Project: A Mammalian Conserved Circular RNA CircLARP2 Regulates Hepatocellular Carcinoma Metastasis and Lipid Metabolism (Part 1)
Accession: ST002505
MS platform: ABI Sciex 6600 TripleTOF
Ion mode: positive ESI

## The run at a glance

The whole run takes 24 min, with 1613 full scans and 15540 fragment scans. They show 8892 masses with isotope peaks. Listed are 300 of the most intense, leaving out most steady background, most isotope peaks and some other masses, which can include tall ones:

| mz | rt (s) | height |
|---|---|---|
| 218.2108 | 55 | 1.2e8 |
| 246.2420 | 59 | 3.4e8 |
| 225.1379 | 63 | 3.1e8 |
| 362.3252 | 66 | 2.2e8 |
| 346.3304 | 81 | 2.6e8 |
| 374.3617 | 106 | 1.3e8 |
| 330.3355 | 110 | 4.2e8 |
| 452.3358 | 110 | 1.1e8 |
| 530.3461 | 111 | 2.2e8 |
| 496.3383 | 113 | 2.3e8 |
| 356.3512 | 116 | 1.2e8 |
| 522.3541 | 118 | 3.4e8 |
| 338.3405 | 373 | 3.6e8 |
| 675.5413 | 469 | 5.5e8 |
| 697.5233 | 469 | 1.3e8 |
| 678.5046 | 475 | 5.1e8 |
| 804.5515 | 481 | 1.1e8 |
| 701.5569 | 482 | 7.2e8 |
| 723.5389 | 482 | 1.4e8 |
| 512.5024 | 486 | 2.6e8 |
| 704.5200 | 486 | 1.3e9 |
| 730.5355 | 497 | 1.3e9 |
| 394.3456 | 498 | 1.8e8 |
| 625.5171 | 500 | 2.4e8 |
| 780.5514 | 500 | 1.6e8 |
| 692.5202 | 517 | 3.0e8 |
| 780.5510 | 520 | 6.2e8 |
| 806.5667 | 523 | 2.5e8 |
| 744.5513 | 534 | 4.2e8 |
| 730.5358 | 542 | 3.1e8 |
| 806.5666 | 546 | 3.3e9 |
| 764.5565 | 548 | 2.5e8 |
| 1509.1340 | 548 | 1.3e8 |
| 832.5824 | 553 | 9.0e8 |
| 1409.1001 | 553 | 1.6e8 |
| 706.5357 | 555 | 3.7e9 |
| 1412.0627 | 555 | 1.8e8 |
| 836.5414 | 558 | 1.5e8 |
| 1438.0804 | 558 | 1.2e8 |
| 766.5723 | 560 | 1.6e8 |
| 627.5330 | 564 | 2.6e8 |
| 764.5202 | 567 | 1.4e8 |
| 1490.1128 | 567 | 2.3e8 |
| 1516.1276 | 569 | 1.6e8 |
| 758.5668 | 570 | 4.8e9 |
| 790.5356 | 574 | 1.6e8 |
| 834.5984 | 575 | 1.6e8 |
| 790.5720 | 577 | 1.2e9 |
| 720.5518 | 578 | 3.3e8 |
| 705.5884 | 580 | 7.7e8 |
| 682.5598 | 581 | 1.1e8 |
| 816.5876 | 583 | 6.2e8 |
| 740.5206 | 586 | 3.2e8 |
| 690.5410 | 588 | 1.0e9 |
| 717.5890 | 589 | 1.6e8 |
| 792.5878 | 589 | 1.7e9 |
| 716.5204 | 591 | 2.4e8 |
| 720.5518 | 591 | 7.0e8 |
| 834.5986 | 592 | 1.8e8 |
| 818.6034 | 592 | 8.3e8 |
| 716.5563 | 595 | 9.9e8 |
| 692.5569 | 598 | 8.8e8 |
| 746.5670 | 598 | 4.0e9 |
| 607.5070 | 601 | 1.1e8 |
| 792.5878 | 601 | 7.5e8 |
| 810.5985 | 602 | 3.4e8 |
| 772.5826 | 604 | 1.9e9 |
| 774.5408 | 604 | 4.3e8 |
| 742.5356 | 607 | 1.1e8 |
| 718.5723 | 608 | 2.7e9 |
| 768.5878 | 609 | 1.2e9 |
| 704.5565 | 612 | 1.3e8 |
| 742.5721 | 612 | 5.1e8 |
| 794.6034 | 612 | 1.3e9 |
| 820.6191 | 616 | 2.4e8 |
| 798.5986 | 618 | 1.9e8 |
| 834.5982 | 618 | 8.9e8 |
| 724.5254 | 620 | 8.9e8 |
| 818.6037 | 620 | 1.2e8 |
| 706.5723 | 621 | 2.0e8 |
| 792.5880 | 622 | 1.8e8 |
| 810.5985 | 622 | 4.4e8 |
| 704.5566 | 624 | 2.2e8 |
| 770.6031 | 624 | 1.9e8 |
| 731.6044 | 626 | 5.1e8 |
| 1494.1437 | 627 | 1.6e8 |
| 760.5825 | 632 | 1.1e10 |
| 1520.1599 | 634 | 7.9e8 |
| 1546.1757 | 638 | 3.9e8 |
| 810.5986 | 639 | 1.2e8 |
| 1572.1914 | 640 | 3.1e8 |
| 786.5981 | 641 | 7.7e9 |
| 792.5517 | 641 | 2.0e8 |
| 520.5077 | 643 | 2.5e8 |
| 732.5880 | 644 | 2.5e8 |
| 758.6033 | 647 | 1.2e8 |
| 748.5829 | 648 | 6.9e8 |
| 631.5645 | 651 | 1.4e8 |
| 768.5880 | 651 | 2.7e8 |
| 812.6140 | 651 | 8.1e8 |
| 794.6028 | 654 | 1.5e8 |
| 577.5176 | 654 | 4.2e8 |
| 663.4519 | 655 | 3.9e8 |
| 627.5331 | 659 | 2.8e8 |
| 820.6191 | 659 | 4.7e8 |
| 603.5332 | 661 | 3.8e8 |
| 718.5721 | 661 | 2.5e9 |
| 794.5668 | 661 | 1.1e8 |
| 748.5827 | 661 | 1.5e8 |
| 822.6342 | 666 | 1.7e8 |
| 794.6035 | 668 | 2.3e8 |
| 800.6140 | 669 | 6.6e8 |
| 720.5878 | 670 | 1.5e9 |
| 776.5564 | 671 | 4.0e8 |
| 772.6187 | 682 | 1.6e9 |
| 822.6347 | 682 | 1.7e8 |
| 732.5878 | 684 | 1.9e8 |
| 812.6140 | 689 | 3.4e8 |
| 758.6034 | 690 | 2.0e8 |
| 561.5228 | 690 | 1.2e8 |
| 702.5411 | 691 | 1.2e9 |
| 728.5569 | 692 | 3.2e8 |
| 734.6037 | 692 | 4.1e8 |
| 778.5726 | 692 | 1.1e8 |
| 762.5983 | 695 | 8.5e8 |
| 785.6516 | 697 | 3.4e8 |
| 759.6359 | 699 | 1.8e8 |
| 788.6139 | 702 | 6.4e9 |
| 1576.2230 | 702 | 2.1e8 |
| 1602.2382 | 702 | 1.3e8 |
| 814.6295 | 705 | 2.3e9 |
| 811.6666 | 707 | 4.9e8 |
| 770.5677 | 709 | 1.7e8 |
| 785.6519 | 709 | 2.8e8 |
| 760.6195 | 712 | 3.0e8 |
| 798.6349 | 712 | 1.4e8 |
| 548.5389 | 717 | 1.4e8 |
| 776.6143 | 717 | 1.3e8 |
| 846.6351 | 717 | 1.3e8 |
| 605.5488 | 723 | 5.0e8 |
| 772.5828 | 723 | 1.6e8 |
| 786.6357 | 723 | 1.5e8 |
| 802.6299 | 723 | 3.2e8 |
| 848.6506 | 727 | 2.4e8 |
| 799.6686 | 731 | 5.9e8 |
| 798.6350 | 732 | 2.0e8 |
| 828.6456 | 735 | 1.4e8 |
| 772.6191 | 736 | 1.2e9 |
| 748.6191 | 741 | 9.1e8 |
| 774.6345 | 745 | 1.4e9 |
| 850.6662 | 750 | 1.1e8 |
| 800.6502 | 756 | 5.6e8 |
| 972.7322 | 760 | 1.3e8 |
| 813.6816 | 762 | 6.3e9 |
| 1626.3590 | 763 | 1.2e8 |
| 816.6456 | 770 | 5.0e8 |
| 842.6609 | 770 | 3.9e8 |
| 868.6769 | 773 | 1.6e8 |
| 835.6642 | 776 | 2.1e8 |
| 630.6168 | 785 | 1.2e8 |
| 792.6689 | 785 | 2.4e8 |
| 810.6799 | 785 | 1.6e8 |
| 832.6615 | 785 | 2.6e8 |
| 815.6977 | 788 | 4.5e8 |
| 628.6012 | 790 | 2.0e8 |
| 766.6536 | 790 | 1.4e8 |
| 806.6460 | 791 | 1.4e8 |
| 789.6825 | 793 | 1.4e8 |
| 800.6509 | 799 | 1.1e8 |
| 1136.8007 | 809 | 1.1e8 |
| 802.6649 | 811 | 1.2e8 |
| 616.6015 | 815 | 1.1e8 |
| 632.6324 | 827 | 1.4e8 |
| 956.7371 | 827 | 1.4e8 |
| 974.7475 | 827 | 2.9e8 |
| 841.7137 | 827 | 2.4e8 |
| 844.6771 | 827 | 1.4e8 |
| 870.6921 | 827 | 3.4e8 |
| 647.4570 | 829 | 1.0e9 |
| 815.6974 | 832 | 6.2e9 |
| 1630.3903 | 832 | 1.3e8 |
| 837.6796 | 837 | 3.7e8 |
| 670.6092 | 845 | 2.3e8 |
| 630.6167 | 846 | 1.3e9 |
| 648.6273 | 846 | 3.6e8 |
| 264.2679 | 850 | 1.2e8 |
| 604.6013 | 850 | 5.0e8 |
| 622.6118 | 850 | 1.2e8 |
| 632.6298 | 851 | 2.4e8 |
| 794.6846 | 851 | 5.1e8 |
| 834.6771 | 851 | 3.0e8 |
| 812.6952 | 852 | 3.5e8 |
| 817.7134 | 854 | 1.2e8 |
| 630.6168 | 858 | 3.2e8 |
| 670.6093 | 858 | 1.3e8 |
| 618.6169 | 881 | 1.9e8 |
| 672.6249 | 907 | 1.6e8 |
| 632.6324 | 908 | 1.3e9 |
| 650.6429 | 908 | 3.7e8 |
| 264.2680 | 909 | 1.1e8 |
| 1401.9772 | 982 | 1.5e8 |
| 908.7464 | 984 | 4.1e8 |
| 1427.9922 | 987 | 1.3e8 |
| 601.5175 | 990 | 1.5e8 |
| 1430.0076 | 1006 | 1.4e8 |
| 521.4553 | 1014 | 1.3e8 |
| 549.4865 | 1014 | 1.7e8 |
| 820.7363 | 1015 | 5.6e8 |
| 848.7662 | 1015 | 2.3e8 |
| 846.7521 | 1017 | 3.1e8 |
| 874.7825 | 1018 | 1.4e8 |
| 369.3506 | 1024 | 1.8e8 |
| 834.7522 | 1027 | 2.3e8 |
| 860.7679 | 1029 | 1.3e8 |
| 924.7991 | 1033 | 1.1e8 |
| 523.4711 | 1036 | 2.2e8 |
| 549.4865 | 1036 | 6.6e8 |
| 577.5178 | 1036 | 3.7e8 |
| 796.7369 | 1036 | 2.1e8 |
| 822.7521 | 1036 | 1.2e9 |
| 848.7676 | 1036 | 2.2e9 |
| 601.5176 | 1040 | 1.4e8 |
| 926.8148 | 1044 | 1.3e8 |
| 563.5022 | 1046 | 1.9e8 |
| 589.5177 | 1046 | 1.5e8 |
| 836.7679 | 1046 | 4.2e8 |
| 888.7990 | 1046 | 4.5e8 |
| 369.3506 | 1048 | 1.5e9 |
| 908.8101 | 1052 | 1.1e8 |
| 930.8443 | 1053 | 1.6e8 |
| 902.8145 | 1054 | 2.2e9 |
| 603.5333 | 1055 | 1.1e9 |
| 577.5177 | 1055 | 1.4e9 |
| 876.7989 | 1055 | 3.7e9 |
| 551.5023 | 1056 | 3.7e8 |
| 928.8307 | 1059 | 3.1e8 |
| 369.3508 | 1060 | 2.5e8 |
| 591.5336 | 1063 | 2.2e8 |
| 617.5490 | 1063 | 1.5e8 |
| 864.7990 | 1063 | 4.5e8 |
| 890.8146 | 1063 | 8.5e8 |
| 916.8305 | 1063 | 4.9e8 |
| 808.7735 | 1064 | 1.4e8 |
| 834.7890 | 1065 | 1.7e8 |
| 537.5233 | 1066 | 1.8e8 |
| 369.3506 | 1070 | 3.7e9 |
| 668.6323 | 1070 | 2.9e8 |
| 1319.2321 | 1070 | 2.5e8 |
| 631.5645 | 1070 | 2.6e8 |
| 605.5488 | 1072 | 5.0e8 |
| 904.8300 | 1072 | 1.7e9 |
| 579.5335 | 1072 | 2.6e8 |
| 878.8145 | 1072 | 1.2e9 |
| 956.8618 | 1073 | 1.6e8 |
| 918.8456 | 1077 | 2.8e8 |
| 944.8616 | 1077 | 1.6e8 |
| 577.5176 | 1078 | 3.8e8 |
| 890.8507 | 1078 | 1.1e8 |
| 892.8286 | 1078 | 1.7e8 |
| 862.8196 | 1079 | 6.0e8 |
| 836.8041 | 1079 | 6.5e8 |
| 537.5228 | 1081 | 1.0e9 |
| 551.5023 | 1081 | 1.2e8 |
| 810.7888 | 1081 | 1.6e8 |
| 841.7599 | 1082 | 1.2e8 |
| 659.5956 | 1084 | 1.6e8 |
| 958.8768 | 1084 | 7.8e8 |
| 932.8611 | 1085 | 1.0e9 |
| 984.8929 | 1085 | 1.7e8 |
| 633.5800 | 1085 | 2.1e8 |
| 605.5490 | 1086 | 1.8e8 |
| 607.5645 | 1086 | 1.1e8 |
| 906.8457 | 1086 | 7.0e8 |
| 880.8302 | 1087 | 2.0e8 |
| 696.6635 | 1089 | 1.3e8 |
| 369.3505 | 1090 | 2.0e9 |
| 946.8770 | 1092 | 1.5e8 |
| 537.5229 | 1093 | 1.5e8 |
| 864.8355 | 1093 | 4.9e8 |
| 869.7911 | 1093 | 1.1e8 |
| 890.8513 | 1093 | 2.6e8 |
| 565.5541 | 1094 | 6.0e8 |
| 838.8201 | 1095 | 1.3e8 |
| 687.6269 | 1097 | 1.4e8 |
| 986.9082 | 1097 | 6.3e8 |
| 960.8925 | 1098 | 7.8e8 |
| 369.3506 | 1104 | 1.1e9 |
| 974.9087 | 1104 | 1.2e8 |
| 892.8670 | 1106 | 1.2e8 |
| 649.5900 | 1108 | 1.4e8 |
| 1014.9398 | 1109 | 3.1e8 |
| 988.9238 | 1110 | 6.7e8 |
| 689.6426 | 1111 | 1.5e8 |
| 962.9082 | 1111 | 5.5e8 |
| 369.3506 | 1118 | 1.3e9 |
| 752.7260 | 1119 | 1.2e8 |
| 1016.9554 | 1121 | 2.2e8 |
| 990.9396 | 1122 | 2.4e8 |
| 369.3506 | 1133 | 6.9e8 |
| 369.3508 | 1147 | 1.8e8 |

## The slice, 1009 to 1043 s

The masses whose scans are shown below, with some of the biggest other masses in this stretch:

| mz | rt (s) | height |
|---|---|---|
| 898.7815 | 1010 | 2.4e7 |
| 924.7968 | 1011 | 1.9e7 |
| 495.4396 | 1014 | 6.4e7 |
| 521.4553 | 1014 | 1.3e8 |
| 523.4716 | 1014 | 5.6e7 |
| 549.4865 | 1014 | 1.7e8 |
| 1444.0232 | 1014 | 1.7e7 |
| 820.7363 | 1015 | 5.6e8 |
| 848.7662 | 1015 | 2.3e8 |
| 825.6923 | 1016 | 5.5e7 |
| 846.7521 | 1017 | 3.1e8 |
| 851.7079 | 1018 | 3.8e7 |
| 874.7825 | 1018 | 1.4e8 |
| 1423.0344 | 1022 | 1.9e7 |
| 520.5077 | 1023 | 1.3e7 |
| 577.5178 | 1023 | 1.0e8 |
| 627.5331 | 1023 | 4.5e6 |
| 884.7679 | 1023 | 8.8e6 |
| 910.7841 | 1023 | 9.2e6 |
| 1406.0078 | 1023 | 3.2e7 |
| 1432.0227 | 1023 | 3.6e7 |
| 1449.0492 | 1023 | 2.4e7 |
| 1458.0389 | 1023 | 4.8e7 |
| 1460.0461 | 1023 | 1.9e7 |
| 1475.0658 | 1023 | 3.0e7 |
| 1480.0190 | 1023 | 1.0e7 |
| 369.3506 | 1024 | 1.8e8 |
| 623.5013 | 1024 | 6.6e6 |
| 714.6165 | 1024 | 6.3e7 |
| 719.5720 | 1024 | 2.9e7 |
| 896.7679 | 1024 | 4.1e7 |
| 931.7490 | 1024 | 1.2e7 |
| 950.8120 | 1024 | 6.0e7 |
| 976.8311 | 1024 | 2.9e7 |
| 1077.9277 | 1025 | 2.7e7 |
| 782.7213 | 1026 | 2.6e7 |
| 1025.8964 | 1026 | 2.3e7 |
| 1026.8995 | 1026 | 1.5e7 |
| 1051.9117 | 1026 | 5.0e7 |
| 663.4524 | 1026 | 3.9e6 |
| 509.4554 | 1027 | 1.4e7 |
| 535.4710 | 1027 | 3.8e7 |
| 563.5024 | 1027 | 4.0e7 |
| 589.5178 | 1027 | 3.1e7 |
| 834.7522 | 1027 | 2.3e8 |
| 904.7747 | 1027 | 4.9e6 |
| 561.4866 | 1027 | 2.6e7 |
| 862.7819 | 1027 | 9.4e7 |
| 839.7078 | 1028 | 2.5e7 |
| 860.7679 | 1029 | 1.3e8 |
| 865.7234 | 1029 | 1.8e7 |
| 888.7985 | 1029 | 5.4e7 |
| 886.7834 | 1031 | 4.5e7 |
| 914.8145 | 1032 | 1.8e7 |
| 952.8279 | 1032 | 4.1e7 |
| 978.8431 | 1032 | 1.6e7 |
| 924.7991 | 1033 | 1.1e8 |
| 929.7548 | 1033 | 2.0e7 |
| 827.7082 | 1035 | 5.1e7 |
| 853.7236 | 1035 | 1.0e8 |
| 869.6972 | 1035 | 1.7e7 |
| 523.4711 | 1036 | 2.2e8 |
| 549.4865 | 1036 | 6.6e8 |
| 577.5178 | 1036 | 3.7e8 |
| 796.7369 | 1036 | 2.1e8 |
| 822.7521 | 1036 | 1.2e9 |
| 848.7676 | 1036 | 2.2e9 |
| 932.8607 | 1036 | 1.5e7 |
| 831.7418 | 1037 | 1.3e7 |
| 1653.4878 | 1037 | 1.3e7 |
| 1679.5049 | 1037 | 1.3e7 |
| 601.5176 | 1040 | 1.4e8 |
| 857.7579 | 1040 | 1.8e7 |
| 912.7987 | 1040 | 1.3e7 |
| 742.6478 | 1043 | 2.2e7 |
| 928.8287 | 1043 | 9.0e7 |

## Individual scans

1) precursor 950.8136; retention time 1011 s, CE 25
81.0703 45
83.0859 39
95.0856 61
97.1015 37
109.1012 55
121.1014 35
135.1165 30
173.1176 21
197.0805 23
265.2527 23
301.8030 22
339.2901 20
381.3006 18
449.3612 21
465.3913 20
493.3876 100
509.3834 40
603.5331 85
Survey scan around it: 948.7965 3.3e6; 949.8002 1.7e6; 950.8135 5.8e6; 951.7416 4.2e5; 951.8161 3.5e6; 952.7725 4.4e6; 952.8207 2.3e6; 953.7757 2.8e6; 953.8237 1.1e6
Level 3: TG 58:7 | C61H104O6 | [M+NH4]+. Only the total of carbons and double bonds is known.
Peak assignments: 603.5331 C39H71O4+; 509.3834 C30H53O6+; 493.3876 C30H53O5+; 381.3006 C23H41O4+; 339.2901 C21H39O3+; 265.2527 C18H33O+; 197.0805 C10H13O4+; 173.1176 C9H17O3+; 135.1165 C10H15+; 121.1014 C9H13+; 109.1012 C8H13+; 97.1015 C7H13+; 95.0856 C7H11+; 83.0859 C6H11+; 81.0703 C6H9+

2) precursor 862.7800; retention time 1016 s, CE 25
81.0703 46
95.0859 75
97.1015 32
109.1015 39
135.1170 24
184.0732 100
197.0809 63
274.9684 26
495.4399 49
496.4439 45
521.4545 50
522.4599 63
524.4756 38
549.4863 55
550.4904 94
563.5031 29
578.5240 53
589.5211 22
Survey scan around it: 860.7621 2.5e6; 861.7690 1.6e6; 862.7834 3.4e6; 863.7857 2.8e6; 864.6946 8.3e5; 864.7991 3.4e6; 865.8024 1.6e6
Level 3: TG 51:2 | C54H100O6 | [M+NH4]+. Only the total of carbons and double bonds is known.
Peak assignments: 589.5211 C38H69O4+; 563.5031 C36H67O4+; 549.4863 C35H65O4+; 495.4399 C31H59O4+; 197.0809 C10H13O4+; 135.1170 C10H15+; 109.1015 C8H13+; 97.1015 C7H13+; 95.0859 C7H11+; 81.0703 C6H9+

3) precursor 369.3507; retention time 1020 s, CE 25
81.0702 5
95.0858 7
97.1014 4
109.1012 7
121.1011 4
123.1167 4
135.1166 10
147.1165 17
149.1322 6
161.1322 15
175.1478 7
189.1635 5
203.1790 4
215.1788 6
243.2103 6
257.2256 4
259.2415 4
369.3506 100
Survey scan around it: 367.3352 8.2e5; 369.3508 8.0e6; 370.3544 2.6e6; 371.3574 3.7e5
Ion formula C27H45+; adduct and structure open.
Peak assignments: 369.3506 precursor; 259.2415 C19H31+ (C8H14 lost); 257.2256 C19H29+ (C8H16 lost); 243.2103 C18H27+ (C9H18 lost); 215.1788 C16H23+ (C11H22 lost); 203.1790 C15H23+ (C12H22 lost); 189.1635 C14H21+ (C13H24 lost); 175.1478 C13H19+ (C14H26 lost); 161.1322 C12H17+; 149.1322 C11H17+; 147.1165 C11H15+; 135.1166 C10H15+; 123.1167 C9H15+; 121.1011 C9H13+; 109.1012 C8H13+; 97.1014 C7H13+; 95.0858 C7H11+; 81.0702 C6H9+

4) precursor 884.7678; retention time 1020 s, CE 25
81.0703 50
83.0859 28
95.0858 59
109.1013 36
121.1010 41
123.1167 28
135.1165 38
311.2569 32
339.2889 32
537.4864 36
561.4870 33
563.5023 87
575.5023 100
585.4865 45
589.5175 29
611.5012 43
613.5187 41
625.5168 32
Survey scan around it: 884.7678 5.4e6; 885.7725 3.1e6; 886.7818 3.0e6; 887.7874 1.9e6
[M+NH4]+ of TG 53:5, C56H98O6 (rule-based lipid annotation). Sum composition; the individual chains are not resolved.
Peak assignments: 613.5187 C40H69O4+; 589.5175 C38H69O4+; 585.4865 C38H65O4+; 575.5023 C37H67O4+; 563.5023 C36H67O4+; 561.4870 C36H65O4+; 537.4864 C34H65O4+; 339.2889 C21H39O3+; 135.1165 C10H15+; 123.1167 C9H15+; 121.1010 C9H13+; 109.1013 C8H13+; 95.0858 C7H11+; 83.0859 C6H11+; 81.0703 C6H9+

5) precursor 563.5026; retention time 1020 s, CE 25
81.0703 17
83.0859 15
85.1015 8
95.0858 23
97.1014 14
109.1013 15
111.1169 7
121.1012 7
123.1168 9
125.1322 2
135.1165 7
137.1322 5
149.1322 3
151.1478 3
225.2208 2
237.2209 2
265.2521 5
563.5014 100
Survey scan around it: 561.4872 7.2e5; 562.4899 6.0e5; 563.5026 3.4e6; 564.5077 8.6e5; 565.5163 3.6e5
Appears at about the same time as scan 2, which has this ion among its fragments, so it may be a piece formed before the scan. Without that clue: Ion formula C36H67O4+; adduct and structure open. Class: Glycerolipids.
Peak assignments: 563.5014 precursor; 265.2521 C18H33O+; 237.2209 C16H29O+; 225.2208 C15H29O+; 151.1478 C11H19+; 149.1322 C11H17+; 137.1322 C10H17+; 135.1165 C10H15+; 125.1322 C9H17+; 123.1168 C9H15+; 121.1012 C9H13+; 111.1169 C8H15+; 109.1013 C8H13+; 97.1014 C7H13+; 95.0858 C7H11+; 85.1015 C6H13+; 83.0859 C6H11+; 81.0703 C6H9+

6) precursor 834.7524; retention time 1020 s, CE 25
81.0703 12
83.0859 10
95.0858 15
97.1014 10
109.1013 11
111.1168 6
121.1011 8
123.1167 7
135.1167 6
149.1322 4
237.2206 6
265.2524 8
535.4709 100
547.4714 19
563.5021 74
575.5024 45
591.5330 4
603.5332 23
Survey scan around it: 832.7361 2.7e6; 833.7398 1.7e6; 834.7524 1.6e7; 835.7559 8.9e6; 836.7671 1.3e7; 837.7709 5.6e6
triacylglycerol; TG 49:2; C52H96O6; [M+NH4]+. Only the total of carbons and double bonds is known.
Peak assignments: 603.5332 C39H71O4+; 591.5330 C38H71O4+; 575.5024 C37H67O4+; 563.5021 C36H67O4+; 547.4714 C35H63O4+; 535.4709 C34H63O4+; 265.2524 C18H33O+; 237.2206 C16H29O+; 149.1322 C11H17+; 135.1167 C10H15+; 123.1167 C9H15+; 121.1011 C9H13+; 111.1168 C8H15+; 109.1013 C8H13+; 97.1014 C7H13+; 95.0858 C7H11+; 83.0859 C6H11+; 81.0703 C6H9+

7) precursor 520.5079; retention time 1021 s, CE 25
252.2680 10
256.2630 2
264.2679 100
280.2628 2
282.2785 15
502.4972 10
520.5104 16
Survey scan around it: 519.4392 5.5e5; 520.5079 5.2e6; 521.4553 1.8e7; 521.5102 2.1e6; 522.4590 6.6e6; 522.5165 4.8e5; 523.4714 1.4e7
The fragments point to ceramide: Cer 18:1;O2/16:0, C34H67NO3, [M+H-H2O]+.
Peak assignments: 520.5104 precursor; 502.4972 C34H64NO+ (H2O lost); 282.2785 C18H36NO+; 264.2679 C18H34N+; 252.2680 C17H34N+

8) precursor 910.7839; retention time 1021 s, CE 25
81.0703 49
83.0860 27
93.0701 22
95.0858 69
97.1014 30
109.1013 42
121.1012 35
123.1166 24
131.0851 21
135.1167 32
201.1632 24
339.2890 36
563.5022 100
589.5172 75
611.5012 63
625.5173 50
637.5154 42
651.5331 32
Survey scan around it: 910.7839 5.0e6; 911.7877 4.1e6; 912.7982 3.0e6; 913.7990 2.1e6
[M+NH4]+ of TG 55:6, C58H100O6 (rule-based lipid annotation). Only the total of carbons and double bonds is known.
Peak assignments: 651.5331 C43H71O4+; 625.5173 C41H69O4+; 563.5022 C36H67O4+; 339.2890 C21H39O3+; 201.1632 C15H21+; 135.1167 C10H15+; 131.0851 C10H11+; 123.1166 C9H15+; 121.1012 C9H13+; 109.1013 C8H13+; 97.1014 C7H13+; 95.0858 C7H11+; 93.0701 C7H9+; 83.0860 C6H11+; 81.0703 C6H9+

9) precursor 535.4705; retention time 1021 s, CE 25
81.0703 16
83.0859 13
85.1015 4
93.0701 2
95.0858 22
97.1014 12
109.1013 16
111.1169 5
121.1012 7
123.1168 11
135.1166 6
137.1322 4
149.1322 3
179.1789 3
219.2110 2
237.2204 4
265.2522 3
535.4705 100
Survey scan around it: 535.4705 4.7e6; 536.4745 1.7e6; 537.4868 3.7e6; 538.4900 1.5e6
Appears at about the same time as scan 6, whose fragments include this mass, so it may be a piece broken off in the ion source. From this scan alone: Ion formula C34H63O4+; adduct and structure open.
Peak assignments: 535.4705 precursor; 265.2522 C18H33O+; 237.2204 C16H29O+; 219.2110 C16H27+; 179.1789 C13H23+; 149.1322 C11H17+; 137.1322 C10H17+; 135.1166 C10H15+; 123.1168 C9H15+; 121.1012 C9H13+; 111.1169 C8H15+; 109.1013 C8H13+; 97.1014 C7H13+; 95.0858 C7H11+; 93.0701 C7H9+; 85.1015 C6H13+; 83.0859 C6H11+; 81.0703 C6H9+

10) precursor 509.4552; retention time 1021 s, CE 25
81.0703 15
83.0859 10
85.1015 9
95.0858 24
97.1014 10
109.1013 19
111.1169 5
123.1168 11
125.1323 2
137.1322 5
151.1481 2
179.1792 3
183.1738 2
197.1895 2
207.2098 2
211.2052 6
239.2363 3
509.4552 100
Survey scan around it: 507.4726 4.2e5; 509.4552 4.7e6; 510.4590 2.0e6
Best ion formula, uncertain: C32H61O4+.
Peak assignments: 509.4552 precursor; 239.2363 C16H31O+; 211.2052 C14H27O+; 197.1895 C13H25O+; 183.1738 C12H23O+; 179.1792 C13H23+; 151.1481 C11H19+; 137.1322 C10H17+; 125.1323 C9H17+; 123.1168 C9H15+; 111.1169 C8H15+; 109.1013 C8H13+; 97.1014 C7H13+; 95.0858 C7H11+; 85.1015 C6H13+; 83.0859 C6H11+; 81.0703 C6H9+

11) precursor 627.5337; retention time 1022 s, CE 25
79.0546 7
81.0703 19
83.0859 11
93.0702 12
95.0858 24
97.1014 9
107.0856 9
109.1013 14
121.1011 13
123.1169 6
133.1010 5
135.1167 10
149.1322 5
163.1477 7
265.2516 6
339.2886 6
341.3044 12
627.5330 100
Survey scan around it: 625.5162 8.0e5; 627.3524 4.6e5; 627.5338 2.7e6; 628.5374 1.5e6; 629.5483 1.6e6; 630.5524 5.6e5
C41H71O4+; most likely C41H72O5 as [M+H-H2O]+. No structure assigned. Class: Glycerolipids.
Peak assignments: 627.5330 precursor; 341.3044 C21H41O3+; 339.2886 C21H39O3+; 163.1477 C12H19+; 149.1322 C11H17+; 135.1167 C10H15+; 133.1010 C10H13+; 123.1169 C9H15+; 121.1011 C9H13+; 109.1013 C8H13+; 107.0856 C8H11+; 97.1014 C7H13+; 95.0858 C7H11+; 93.0702 C7H9+; 83.0859 C6H11+; 81.0703 C6H9+; 79.0546 C6H7+

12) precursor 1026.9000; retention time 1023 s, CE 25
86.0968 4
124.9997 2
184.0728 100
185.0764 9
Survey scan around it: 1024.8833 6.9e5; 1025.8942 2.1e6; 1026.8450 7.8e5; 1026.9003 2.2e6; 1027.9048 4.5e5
[M+H]+ of C61H121N2O7P; a weak lead is CCCCCCCCCCCCC=CC(OC(=O)CCCCCCCCCCCCCCCCCCCCC)C(COP(=O)(O)OCC[N+](C)(C)C)NC(=O)CCCCCCCCCCCCCCCC or something close to it. What was isolated is the M+1 isotope of that ion.

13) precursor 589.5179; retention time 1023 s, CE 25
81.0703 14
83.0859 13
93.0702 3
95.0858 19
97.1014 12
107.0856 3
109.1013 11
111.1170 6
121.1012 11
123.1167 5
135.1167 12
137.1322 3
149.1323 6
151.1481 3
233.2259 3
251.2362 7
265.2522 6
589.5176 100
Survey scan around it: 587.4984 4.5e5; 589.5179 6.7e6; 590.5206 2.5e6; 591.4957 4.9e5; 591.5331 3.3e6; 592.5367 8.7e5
Ion formula C38H69O4+; adduct and structure open. Class: Glycerolipids.
Peak assignments: 589.5176 precursor; 265.2522 C18H33O+; 251.2362 C17H31O+; 233.2259 C17H29+; 151.1481 C11H19+; 149.1323 C11H17+; 137.1322 C10H17+; 135.1167 C10H15+; 123.1167 C9H15+; 121.1012 C9H13+; 111.1170 C8H15+; 109.1013 C8H13+; 107.0856 C8H11+; 97.1014 C7H13+; 95.0858 C7H11+; 93.0702 C7H9+; 83.0859 C6H11+; 81.0703 C6H9+

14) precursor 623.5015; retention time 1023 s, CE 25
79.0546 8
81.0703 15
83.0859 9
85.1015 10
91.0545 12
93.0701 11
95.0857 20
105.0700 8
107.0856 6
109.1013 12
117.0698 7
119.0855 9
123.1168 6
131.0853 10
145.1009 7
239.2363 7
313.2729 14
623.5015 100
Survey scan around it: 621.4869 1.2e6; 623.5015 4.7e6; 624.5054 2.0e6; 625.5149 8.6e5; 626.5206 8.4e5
C41H67O4+; most likely C41H68O5 as [M+H-H2O]+. No structure assigned.
Peak assignments: 623.5015 precursor; 313.2729 C19H37O3+; 239.2363 C16H31O+; 145.1009 C11H13+; 131.0853 C10H11+; 123.1168 C9H15+; 119.0855 C9H11+; 117.0698 C9H9+; 109.1013 C8H13+; 107.0856 C8H11+; 105.0700 C8H9+; 95.0857 C7H11+; 93.0701 C7H9+; 91.0545 C7H7+; 85.1015 C6H13+; 83.0859 C6H11+; 81.0703 C6H9+; 79.0546 C6H7+

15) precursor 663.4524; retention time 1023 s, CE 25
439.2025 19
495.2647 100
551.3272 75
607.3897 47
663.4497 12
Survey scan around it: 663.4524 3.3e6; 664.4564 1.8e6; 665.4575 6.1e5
Neutral formula C42H63O4P ([M+H]+); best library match Tris(2,4-di-tert-butylphenyl)phosphate, SMILES CC(C)(C)c1cc(C(C)(C)C)ccc1OP(=O)(Oc1ccc(C(C)(C)C)cc1C(C)(C)C)Oc1ccc(C(C)(C)C)cc1C(C)(C)C.
Peak assignments: 663.4497 precursor; 607.3897 C38H56O4P+ (C4H8 lost); 551.3272 C34H48O4P+ (C8H16 lost); 495.2647 C30H40O4P+ (C12H24 lost); 439.2025 C26H32O4P+

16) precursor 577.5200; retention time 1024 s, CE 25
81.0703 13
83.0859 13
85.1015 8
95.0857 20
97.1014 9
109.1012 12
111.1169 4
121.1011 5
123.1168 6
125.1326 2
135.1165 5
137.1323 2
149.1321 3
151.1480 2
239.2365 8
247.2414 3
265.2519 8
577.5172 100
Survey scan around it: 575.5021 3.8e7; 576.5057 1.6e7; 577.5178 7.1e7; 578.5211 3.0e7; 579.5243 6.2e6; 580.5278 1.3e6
Ion formula C37H69O4+; adduct and structure open.
Peak assignments: 577.5172 precursor; 265.2519 C18H33O+; 247.2414 C18H31+; 239.2365 C16H31O+; 151.1480 C11H19+; 149.1321 C11H17+; 137.1323 C10H17+; 135.1165 C10H15+; 125.1326 C9H17+; 123.1168 C9H15+; 121.1011 C9H13+; 111.1169 C8H15+; 109.1012 C8H13+; 97.1014 C7H13+; 95.0857 C7H11+; 85.1015 C6H13+; 83.0859 C6H11+; 81.0703 C6H9+

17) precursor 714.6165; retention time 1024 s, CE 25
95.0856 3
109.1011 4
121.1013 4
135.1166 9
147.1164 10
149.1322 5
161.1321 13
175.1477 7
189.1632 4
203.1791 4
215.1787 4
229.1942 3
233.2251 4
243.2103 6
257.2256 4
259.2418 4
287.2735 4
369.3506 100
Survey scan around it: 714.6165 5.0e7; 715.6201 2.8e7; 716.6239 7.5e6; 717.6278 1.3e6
Level 3: CE 22:6 | C49H76O2 | [M+NH4]+. The chain is known only by its carbons and double bonds.
Peak assignments: 369.3506 C27H45+; 259.2418 C19H31+; 243.2103 C18H27+; 203.1791 C15H23+; 175.1477 C13H19+; 161.1321 C12H17+; 149.1322 C11H17+; 147.1164 C11H15+; 135.1166 C10H15+; 109.1011 C8H13+

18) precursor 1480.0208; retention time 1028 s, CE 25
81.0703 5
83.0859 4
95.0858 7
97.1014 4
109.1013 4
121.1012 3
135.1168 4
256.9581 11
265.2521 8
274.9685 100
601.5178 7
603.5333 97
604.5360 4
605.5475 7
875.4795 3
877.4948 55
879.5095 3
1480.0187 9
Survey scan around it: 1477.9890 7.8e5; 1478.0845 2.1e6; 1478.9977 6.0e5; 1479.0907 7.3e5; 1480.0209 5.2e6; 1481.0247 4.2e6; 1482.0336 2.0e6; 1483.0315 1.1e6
C81H150NaO17P2+; most likely C81H150O17P2 as [M+Na]+. No structure assigned. Much of the strong signal is not assigned to this ion.

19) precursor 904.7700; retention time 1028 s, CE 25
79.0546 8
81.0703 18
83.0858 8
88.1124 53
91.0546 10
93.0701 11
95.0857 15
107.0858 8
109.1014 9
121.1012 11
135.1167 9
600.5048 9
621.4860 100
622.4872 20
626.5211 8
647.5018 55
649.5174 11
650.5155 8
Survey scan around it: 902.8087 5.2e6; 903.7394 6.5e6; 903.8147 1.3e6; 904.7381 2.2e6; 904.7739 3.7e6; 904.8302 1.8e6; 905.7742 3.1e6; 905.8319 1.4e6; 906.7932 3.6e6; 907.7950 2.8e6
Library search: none. No confident formula. Low-mass fragments fit 135.1167 C10H15+, 121.1012 C9H13+, 109.1014 C8H13+, 107.0858 C8H11+, 95.0857 C7H11+, 93.0701 C7H9+, 91.0546 C7H7+, 88.1124 C5H14N+, 83.0858 C6H11+, 81.0703 C6H9+, 79.0546 C6H7+. The spectrum may be mixed.

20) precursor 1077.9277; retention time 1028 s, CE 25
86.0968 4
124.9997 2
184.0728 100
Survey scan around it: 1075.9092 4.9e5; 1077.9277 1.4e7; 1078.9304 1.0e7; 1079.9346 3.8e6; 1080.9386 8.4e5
Best ion formula, uncertain: C65H126N2O7P+.
Peak assignments: 184.0728 C5H15NO4P+; 86.0968 C5H12N+

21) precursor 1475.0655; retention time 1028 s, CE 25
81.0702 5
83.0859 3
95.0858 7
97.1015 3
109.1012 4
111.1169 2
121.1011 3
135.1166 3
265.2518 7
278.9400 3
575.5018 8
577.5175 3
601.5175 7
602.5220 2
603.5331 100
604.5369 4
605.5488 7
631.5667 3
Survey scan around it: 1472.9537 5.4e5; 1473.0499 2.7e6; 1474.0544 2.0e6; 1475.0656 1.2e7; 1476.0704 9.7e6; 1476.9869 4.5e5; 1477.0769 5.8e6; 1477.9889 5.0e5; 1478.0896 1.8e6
Comes out with scan 18, and together they fit one molecule, C81H150O17P2, as [M+Na]+ there and [M+NH4]+ here. That would make the ion C81H154NO17P2+.

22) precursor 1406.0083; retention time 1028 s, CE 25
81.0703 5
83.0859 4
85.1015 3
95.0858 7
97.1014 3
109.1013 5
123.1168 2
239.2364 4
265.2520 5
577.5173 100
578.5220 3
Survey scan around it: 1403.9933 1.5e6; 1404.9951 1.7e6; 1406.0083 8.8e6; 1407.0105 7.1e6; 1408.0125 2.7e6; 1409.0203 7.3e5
Ion formula C77H147O17P2+; adduct and structure open. Much of the strong signal is not assigned to this ion.

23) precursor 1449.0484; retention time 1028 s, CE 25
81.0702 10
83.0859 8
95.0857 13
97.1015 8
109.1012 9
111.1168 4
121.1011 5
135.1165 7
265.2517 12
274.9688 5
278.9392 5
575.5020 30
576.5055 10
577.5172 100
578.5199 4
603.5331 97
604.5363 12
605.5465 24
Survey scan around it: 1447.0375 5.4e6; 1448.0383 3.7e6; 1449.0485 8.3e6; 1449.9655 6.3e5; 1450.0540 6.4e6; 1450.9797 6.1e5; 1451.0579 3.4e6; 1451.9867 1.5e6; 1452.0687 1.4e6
Ion formula C79H152NO17P2+; adduct and structure open. Much of the strong signal is not assigned to this ion.

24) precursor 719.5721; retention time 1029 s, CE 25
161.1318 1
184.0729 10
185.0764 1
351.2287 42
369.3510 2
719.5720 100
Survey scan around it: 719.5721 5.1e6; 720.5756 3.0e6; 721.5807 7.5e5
Comes out with scan 17, and together they fit one molecule, C49H76O2, as [M+NH4]+ there and [M+Na]+ here. Probably CE 22:6, C49H76O2, as [M+Na]+.
Peak assignments: 719.5720 precursor; 351.2287 C22H32NaO2+

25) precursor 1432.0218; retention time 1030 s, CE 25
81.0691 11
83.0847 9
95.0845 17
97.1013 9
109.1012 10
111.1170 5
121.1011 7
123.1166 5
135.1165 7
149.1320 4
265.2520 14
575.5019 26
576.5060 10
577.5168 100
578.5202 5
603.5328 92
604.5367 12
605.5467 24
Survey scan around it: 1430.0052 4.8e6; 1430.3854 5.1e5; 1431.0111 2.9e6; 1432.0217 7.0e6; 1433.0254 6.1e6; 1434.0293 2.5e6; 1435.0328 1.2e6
Ion formula C79H149O17P2+; adduct and structure open. Much of the strong signal is not assigned to this ion.

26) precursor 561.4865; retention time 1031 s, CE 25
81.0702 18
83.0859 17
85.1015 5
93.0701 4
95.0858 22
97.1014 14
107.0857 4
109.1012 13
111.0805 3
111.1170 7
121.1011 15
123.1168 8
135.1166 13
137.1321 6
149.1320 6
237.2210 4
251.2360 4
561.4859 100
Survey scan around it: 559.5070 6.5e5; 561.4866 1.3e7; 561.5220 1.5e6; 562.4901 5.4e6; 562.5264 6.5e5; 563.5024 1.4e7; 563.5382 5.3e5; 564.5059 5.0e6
Ion formula C36H65O4+; adduct and structure open.
Peak assignments: 561.4859 precursor; 237.2210 C16H29O+; 149.1320 C11H17+; 137.1321 C10H17+; 135.1166 C10H15+; 123.1168 C9H15+; 121.1011 C9H13+; 111.1170 C8H15+; 111.0805 C7H11O+; 109.1012 C8H13+; 107.0857 C8H11+; 97.1014 C7H13+; 95.0858 C7H11+; 93.0701 C7H9+; 85.1015 C6H13+; 83.0859 C6H11+; 81.0702 C6H9+

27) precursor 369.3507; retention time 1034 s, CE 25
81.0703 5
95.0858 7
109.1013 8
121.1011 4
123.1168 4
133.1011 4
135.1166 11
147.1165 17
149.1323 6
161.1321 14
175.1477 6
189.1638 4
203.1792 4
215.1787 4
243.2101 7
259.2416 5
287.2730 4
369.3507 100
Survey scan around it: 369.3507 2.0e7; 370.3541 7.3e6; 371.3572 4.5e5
Ion formula C27H45+; adduct and structure open.
Peak assignments: 369.3507 precursor; 287.2730 C21H35+ (C6H10 lost); 259.2416 C19H31+ (C8H14 lost); 243.2101 C18H27+ (C9H18 lost); 215.1787 C16H23+ (C11H22 lost); 203.1792 C15H23+ (C12H22 lost); 189.1638 C14H21+ (C13H24 lost); 175.1477 C13H19+ (C14H26 lost); 161.1321 C12H17+; 149.1323 C11H17+; 147.1165 C11H15+; 135.1166 C10H15+; 133.1011 C10H13+; 123.1168 C9H15+; 121.1011 C9H13+; 109.1013 C8H13+; 95.0858 C7H11+; 81.0703 C6H9+

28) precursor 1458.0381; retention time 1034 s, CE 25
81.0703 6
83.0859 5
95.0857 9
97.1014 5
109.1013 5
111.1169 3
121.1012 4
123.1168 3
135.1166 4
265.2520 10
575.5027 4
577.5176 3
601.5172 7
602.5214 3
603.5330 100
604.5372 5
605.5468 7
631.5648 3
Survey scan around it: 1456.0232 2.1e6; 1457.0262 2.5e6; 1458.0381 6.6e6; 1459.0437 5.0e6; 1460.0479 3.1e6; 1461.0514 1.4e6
Appears at about the same time as scan 18, and the two masses fit one molecule, C81H150O17P2, as [M+Na]+ there and [M+H]+ here. So this ion is probably C81H151O17P2+.

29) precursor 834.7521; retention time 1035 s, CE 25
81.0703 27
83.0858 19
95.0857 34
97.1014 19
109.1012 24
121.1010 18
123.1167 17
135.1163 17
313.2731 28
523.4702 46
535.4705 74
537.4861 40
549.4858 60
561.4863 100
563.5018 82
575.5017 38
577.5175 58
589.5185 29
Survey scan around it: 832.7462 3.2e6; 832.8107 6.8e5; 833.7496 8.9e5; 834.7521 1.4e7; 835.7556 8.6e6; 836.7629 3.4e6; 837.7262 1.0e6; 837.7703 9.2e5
[M+NH4]+ of TG 49:2, C52H96O6 (rule-based lipid annotation). Only the total of carbons and double bonds is known.
Peak assignments: 589.5185 C38H69O4+; 577.5175 C37H69O4+; 575.5017 C37H67O4+; 563.5018 C36H67O4+; 561.4863 C36H65O4+; 537.4861 C34H65O4+; 535.4705 C34H63O4+; 313.2731 C19H37O3+; 135.1163 C10H15+; 123.1167 C9H15+; 121.1010 C9H13+; 109.1012 C8H13+; 97.1014 C7H13+; 95.0857 C7H11+; 83.0858 C6H11+; 81.0703 C6H9+

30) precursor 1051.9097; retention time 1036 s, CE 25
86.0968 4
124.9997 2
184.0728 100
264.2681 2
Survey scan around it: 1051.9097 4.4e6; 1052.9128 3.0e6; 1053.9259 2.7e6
C63H124N2O7P+; most likely C63H120NO7P as [M+NH4]+. No structure assigned.
Peak assignments: 184.0728 C5H15NO4P+; 86.0968 C5H12N+
Possible structures for C63H123N2O7P [M+H]+ (probability): CCCCCCCCC=CCCCCCCCCCCCCCC(=O)OC(C=CCCCCCCCCCCCCC)C(COP(=O)([O-])OCC[N+](C)(C)C)NC(=O)CCCCCCCCCCCCCCC, p=6%; CCCCCCCCC=CCCCCCCCCCCCC(=O)OC(C=CCCCCCCCCCCCCC)C(COP(=O)([O-])OCC[N+](C)(C)C)NC(=O)CCCCCCCCCCCCCCCCC, p=4%; none of these, p=90%

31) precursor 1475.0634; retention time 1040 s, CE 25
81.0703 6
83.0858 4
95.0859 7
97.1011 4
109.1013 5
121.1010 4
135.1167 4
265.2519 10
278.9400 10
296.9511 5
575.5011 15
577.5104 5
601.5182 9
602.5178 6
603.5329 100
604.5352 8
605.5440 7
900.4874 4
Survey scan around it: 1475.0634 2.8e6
This mass peaks at the same time as that of scan 18, and together they fit one molecule, C81H150O17P2, as [M+Na]+ there and [M+NH4]+ here. So this ion is probably C81H154NO17P2+.

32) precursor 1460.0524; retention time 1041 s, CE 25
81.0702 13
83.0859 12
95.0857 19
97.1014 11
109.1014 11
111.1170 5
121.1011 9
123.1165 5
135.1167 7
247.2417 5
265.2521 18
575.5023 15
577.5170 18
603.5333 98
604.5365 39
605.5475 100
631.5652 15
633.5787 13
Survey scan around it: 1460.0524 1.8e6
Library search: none. No confident formula. Low-mass fragments fit 135.1167 C10H15+, 123.1165 C9H15+, 121.1011 C9H13+, 109.1014 C8H13+, 97.1014 C7H13+, 95.0857 C7H11+, 83.0859 C6H11+, 81.0702 C6H9+.

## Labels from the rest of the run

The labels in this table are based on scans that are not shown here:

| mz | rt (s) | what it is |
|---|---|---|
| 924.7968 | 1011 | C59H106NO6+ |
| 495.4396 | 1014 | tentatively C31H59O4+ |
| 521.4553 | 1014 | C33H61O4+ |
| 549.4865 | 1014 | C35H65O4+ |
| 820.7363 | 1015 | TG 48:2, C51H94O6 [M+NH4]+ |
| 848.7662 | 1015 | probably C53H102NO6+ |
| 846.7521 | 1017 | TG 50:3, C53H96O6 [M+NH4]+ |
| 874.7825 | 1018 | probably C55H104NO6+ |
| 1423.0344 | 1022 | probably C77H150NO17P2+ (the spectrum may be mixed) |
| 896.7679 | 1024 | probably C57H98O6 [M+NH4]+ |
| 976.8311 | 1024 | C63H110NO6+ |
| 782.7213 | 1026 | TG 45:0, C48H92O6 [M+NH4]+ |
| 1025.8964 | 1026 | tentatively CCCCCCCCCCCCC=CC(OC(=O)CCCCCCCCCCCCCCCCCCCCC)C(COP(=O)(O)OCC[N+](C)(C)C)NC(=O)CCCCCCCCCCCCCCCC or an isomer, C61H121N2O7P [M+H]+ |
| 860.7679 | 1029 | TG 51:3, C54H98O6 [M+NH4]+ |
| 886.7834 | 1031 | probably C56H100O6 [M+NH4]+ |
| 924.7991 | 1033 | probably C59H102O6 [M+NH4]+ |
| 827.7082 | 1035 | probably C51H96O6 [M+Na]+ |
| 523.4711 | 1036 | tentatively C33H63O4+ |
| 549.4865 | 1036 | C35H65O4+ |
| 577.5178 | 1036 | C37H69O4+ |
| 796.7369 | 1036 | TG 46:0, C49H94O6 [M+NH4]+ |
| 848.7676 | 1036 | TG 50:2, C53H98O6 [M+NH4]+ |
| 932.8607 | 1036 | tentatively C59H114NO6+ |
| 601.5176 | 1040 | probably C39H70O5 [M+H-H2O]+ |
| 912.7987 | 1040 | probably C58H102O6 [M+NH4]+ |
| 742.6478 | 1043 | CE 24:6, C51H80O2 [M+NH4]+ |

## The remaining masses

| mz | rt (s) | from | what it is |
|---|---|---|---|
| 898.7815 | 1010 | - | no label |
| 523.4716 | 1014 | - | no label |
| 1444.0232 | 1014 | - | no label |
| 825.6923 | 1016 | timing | probably [M+Na]+ of the molecule that gives 820.7363 (TG 48:2) |
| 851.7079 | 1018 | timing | probably [M+Na]+ of the molecule that gives 846.7521 (TG 50:3) |
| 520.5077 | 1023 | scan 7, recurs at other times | Cer 18:1;O2/16:0, C34H67NO3 [M+H-H2O]+ (perhaps background, or a peak's tail) |
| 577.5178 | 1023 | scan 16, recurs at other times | C37H69O4+ (perhaps background, or a peak's tail) |
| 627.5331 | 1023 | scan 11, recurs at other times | probably C41H72O5 [M+H-H2O]+ (perhaps background, or a peak's tail) |
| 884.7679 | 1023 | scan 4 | TG 53:5, C56H98O6 [M+NH4]+ |
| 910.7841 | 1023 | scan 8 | TG 55:6, C58H100O6 [M+NH4]+ |
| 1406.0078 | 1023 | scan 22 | probably C77H147O17P2+ (the spectrum may be mixed) |
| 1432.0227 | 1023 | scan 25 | probably C79H149O17P2+ (the spectrum may be mixed) |
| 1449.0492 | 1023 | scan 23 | probably C79H152NO17P2+ (the spectrum may be mixed) |
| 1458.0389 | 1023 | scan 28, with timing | probably [M+H]+ of the molecule that gives 1480.0190 (C81H150O17P2) |
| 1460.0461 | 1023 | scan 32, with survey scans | probably an isotope peak of 1458.0389 |
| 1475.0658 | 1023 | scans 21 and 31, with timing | probably [M+NH4]+ of the molecule that gives 1480.0190 (C81H150O17P2) |
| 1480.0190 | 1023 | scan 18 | probably C81H150O17P2 [M+Na]+ (the spectrum may be mixed) |
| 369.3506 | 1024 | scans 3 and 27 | C27H45+ |
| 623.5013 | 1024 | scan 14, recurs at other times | probably C41H68O5 [M+H-H2O]+ (perhaps background, or a peak's tail) |
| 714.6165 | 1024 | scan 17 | CE 22:6, C49H76O2 [M+NH4]+ |
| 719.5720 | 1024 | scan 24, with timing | probably [M+Na]+ of the molecule that gives 714.6165 (CE 22:6) |
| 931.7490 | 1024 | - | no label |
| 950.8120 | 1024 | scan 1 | TG 58:7, C61H104O6 [M+NH4]+ |
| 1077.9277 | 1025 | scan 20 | tentatively C65H126N2O7P+ |
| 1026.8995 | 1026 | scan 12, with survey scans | probably an isotope peak of 1025.8964 |
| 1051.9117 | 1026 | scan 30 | probably C63H120NO7P [M+NH4]+ |
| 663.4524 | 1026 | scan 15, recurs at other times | putatively Tris(2,4-di-tert-butylphenyl)phosphate, C42H63O4P [M+H]+, usually a lab contaminant (perhaps background, or a peak's tail) |
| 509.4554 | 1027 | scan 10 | tentatively C32H61O4+ |
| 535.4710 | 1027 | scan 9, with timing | C34H63O4+, probably an in-source fragment of the molecule that gives 834.7522 (TG 49:2) |
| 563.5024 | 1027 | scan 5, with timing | C36H67O4+, probably an in-source fragment of the molecule that gives 834.7522 (TG 49:2) |
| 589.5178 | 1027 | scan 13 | C38H69O4+ |
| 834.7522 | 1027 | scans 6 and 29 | TG 49:2, C52H96O6 [M+NH4]+ |
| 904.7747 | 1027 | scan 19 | no label |
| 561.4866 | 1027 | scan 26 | C36H65O4+ |
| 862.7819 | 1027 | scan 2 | TG 51:2, C54H100O6 [M+NH4]+ |
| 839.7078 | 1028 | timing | probably [M+Na]+ of the molecule that gives 834.7522 (TG 49:2) |
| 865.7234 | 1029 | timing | probably [M+Na]+ of the molecule that gives 860.7679 (TG 51:3) |
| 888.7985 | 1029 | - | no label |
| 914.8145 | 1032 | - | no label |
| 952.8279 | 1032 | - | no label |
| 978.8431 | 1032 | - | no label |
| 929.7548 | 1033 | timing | probably [M+Na]+ of the molecule that gives 924.7991 (C59H102O6) |
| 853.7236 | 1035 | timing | probably [M+Na]+ of the molecule that gives 848.7676 (TG 50:2) |
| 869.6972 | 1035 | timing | probably [M+K]+ of the molecule that gives 848.7676 (TG 50:2) |
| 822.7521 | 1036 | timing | probably [M+NH4]+ of the molecule that gives 827.7082 (C51H96O6) |
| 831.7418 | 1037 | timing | probably [M+H]+ of the molecule that gives 848.7676 (TG 50:2) |
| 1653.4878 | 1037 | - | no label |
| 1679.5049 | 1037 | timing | probably [2M+NH4]+ of the molecule that gives 848.7676 (TG 50:2) |
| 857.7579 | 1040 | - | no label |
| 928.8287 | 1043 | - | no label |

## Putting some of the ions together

- At 1015 s, 2 masses probably come from one molecule, TG 48:2 (C51H94O6): 820.7363 [M+NH4]+ and 825.6923 [M+Na]+.
- At 1017 s, 2 masses probably come from one molecule, TG 50:3 (C53H96O6): 846.7521 [M+NH4]+ and 851.7079 [M+Na]+.
- At 1023 s, 3 masses probably come from one molecule, C81H150O17P2: 1480.0190 [M+Na]+, 1458.0389 [M+H]+ and 1475.0658 [M+NH4]+.
- At 1024 s, 2 masses probably come from one molecule, CE 22:6 (C49H76O2): 714.6165 [M+NH4]+ and 719.5720 [M+Na]+.
- At 1027 s, 4 masses probably come from one molecule, TG 49:2 (C52H96O6): 834.7522 [M+NH4]+, 839.7078 [M+Na]+, 535.4710 fragment and 563.5024 fragment.
- At 1029 s, 2 masses probably come from one molecule, TG 51:3 (C54H98O6): 860.7679 [M+NH4]+ and 865.7234 [M+Na]+.
- At 1033 s, 2 masses probably come from one molecule, C59H102O6: 924.7991 [M+NH4]+ and 929.7548 [M+Na]+.
- At 1035 s, 2 masses probably come from one molecule, C51H96O6: 827.7082 [M+Na]+ and 822.7521 [M+NH4]+.
- At 1036 s, 5 masses probably come from one molecule, TG 50:2 (C53H98O6): 848.7676 [M+NH4]+, 831.7418 [M+H]+, 853.7236 [M+Na]+, 869.6972 [M+K]+ and 1679.5049 [2M+NH4]+.